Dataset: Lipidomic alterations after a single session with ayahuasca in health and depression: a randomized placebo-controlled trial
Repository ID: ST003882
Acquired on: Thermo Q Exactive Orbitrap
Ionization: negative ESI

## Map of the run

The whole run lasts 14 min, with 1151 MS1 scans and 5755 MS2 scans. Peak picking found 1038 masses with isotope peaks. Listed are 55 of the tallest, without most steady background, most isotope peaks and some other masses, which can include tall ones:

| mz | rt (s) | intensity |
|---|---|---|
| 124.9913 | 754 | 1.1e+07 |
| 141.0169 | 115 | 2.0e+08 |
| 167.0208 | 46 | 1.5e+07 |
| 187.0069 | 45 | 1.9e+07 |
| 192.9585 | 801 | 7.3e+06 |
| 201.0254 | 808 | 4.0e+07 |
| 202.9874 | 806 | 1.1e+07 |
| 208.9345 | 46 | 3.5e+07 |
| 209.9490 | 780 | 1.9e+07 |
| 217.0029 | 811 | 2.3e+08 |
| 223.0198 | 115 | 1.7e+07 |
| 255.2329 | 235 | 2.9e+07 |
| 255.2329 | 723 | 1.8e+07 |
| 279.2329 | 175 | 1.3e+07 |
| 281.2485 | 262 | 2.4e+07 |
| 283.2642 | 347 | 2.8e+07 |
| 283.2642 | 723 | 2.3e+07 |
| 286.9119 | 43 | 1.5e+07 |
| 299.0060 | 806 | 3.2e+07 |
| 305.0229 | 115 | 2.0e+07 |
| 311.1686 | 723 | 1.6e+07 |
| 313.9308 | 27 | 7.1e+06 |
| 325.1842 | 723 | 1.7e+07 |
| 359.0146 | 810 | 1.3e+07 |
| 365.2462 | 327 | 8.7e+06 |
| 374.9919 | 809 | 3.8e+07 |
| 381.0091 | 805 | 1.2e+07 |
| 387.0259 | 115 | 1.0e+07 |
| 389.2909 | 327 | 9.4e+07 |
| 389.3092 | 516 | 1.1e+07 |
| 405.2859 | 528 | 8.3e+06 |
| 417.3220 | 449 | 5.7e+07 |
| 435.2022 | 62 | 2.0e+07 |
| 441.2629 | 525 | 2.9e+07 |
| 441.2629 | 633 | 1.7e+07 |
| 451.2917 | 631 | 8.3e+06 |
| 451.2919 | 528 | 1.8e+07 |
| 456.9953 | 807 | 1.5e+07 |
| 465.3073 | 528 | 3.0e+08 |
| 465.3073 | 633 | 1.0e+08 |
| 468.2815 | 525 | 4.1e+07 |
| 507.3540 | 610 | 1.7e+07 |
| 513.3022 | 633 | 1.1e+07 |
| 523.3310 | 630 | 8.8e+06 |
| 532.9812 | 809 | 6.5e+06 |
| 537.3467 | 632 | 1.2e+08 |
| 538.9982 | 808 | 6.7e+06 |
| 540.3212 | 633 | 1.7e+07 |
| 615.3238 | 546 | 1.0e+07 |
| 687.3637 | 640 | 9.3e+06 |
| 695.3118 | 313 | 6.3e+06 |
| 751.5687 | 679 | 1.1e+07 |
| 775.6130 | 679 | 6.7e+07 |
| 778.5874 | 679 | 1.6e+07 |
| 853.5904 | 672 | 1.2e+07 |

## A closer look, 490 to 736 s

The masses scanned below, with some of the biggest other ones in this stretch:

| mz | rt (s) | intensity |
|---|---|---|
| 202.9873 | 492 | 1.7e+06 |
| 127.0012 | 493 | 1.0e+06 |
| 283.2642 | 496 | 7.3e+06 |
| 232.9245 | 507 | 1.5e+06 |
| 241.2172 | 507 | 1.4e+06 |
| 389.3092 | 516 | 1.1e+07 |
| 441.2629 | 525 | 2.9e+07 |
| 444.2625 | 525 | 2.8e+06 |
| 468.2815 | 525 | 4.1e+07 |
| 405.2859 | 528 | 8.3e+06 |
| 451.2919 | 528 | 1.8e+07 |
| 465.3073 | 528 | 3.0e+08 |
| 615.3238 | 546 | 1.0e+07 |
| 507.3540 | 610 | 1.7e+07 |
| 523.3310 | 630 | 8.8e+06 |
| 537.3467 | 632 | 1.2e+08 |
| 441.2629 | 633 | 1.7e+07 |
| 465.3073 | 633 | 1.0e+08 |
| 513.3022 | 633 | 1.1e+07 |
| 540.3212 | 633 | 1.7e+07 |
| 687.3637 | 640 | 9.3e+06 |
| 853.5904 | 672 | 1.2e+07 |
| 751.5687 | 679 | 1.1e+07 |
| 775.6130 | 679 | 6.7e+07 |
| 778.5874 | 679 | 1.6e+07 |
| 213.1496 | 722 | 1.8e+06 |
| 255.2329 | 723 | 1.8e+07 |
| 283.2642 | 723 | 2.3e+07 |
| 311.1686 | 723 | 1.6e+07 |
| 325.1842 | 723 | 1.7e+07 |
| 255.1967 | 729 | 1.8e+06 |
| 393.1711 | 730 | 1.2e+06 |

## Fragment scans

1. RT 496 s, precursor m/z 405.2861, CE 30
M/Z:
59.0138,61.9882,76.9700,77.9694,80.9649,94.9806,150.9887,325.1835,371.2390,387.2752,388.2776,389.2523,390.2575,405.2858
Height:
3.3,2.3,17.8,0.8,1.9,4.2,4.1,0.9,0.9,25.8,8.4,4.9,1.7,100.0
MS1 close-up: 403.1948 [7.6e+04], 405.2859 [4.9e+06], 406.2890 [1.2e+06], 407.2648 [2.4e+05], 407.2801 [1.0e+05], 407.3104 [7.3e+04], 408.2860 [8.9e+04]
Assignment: Losses from the precursor: H2O to 387.2752. Small ions: 59.0138 C2H3O2-. No formula scored well. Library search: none.

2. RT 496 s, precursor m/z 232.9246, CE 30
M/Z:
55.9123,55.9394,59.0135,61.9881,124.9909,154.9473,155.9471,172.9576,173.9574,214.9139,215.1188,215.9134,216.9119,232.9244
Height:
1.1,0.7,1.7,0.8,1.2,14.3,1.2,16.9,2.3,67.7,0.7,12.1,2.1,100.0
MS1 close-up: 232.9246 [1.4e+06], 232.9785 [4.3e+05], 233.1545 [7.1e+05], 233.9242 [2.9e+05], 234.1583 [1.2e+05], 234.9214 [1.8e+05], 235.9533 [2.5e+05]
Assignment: Reads as inorganic or metal-containing ion.

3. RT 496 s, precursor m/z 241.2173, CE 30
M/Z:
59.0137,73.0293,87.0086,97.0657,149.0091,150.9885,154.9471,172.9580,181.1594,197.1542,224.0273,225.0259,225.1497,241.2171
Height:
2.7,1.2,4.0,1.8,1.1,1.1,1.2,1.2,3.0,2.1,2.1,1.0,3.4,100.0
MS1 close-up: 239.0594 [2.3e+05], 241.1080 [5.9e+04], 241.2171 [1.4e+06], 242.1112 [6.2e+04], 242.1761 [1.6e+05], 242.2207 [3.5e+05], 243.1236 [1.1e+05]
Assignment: Ion formula probably C15H29O2-.

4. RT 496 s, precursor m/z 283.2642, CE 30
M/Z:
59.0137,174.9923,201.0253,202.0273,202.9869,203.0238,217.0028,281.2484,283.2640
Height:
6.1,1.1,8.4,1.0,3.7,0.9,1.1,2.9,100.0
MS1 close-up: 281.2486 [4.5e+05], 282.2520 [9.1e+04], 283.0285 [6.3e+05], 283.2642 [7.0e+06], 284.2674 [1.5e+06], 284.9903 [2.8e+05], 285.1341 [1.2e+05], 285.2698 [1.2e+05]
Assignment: Ion C18H35O2-, likely [M-H]- of C18H36O2; structure open.

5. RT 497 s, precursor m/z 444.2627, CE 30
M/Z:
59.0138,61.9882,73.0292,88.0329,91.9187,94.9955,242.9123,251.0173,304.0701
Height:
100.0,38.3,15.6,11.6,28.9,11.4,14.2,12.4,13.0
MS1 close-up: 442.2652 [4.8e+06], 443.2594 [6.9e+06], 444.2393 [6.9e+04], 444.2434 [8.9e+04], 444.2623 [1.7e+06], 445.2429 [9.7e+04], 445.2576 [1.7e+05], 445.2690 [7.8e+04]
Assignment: Small ions: 73.0292 C3H5O2-, 59.0138 C2H3O2-. No formula scored well. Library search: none.

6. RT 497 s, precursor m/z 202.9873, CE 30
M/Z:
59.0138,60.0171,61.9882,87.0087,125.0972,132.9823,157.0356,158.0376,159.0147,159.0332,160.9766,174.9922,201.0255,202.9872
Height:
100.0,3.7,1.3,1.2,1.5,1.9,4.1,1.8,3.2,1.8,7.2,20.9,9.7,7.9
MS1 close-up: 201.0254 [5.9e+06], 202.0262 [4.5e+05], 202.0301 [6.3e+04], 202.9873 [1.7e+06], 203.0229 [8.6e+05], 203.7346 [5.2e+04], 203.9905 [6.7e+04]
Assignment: Losses from the precursor: CO to 174.9922. Small ions: 59.0138 C2H3O2-. No formula scored well. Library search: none.

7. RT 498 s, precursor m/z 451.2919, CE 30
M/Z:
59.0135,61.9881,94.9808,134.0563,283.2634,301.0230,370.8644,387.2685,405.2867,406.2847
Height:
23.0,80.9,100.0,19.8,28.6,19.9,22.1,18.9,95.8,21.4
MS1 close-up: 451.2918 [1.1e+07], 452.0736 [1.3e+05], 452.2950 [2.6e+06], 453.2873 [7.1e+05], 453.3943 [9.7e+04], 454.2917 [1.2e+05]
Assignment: Losses from the precursor: CH2O2 to 405.2867. Small ions: 59.0135 C2H3O2-. No formula scored well. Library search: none.

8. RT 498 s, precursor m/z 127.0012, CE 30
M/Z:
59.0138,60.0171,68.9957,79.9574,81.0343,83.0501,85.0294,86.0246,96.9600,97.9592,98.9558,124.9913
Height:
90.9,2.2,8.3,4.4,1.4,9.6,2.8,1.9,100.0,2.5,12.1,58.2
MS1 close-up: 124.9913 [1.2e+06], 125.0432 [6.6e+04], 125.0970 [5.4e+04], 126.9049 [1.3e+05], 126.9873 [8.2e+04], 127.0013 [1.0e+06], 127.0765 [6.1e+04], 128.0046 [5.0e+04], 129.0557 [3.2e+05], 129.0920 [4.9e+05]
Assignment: Small ions: 59.0138 C2H3O2-. No formula scored well. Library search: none.

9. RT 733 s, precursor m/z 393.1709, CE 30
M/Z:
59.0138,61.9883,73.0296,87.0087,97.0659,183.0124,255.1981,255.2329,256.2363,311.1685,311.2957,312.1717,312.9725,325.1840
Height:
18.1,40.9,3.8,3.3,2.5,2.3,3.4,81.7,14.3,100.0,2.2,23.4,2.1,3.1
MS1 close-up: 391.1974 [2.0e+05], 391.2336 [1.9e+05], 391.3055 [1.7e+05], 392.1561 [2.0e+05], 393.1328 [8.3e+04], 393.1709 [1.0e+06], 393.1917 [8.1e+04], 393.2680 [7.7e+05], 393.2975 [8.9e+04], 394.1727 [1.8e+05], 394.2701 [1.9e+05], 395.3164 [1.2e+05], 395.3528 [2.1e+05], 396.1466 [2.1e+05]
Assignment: Ion formula probably C19H30NaO5S-. This ion alone may not settle the call.

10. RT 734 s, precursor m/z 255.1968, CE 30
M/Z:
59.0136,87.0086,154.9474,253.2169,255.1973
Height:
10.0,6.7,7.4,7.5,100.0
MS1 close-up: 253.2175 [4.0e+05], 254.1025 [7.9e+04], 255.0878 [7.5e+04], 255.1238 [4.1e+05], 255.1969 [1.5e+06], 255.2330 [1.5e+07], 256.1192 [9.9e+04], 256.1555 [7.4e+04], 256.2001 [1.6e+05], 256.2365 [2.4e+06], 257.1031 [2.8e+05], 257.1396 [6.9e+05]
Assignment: Ion formula probably C15H27O3-. A better scan would help confirm this. The spectrum may be mixed.
Ranked candidates for C15H28O3 [M-H]-:
CC1CCC(CCCC(C)(O)CC(=O)O)C1(C)C, p=0.15
not listed, p=0.85
Annotated peaks:
m/z 255.1973 precursor
m/z 87.0086 C3H3O3- (C12H24 lost)
m/z 59.0136 C2H3O2- (C13H24O lost)

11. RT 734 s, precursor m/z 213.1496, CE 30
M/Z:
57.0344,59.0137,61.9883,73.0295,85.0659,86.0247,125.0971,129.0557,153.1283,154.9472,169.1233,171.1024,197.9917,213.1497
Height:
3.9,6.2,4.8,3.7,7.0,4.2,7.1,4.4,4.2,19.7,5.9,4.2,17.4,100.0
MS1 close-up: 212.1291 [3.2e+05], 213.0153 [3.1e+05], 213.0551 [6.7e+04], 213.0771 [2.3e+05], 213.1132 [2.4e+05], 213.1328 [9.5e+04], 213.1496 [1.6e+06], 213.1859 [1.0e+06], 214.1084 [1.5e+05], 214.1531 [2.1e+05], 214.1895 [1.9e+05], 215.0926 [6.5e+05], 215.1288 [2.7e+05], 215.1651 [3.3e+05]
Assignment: Ion formula probably C12H21O3-. The spectrum may be mixed.
Annotated peaks:
m/z 213.1497 precursor
m/z 171.1024 C9H15O3- (C3H6 lost)
m/z 169.1233 C10H17O2- (C2H4O lost)
m/z 153.1283 C10H17O- (C2H4O2 lost)
m/z 129.0557 C6H9O3- (C6H12 lost)
m/z 125.0971 C8H13O- (C4H8O2 lost)
m/z 85.0659 C5H9O- (C7H12O2 lost)
m/z 73.0295 C3H5O2- (C9H16O lost)
m/z 59.0137 C2H3O2- (C10H18O lost)
m/z 57.0344 C3H5O- (C9H16O2 lost)

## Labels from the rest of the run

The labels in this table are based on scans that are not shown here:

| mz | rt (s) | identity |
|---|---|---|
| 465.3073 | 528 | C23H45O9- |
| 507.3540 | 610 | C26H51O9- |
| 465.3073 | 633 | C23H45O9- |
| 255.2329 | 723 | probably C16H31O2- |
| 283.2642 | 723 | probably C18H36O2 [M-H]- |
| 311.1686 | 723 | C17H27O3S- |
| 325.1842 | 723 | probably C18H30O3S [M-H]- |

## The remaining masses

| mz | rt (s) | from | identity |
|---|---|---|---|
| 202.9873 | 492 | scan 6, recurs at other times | unknown (perhaps background, or a peak's tail) |
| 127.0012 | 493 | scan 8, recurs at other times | unknown (perhaps background, or a peak's tail) |
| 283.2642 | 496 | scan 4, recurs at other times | probably C18H36O2 [M-H]- (perhaps background, or a peak's tail) |
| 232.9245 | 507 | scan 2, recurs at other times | probably an inorganic or metal-containing ion (perhaps background, or a peak's tail) |
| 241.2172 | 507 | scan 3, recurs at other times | tentatively C15H29O2- (perhaps background, or a peak's tail) |
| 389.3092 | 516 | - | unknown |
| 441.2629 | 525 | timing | probably [M+Cl]- of the molecule that gives 465.3073 (C21H42O7) |
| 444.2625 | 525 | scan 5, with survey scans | probably an isotope peak of 441.2629 |
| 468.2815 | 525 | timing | probably [M+NO3]- of the molecule that gives 465.3073 (C21H42O7) |
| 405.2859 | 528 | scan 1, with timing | probably [M-H]- of the molecule that gives 465.3073 (C21H42O7) |
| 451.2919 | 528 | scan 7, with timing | probably [M+HCOO]- of the molecule that gives 465.3073 (C21H42O7) |
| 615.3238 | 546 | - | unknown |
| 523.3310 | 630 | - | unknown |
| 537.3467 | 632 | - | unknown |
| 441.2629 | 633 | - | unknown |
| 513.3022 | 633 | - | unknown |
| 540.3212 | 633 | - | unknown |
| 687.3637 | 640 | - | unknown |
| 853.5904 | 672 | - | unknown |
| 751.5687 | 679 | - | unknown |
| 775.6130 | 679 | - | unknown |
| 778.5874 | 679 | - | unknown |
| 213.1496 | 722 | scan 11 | tentatively C12H21O3- (the spectrum may be mixed) |
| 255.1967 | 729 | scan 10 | tentatively C15H27O3- (the spectrum may be mixed) |
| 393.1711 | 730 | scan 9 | tentatively C19H30NaO5S- |

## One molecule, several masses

- At 528 s, 5 masses probably come from one molecule, C21H42O7: 465.3073 [M+CH3COO]-, 405.2859 [M-H]-, 451.2919 [M+HCOO]-, 441.2629 [M+Cl]- and 468.2815 [M+NO3]-.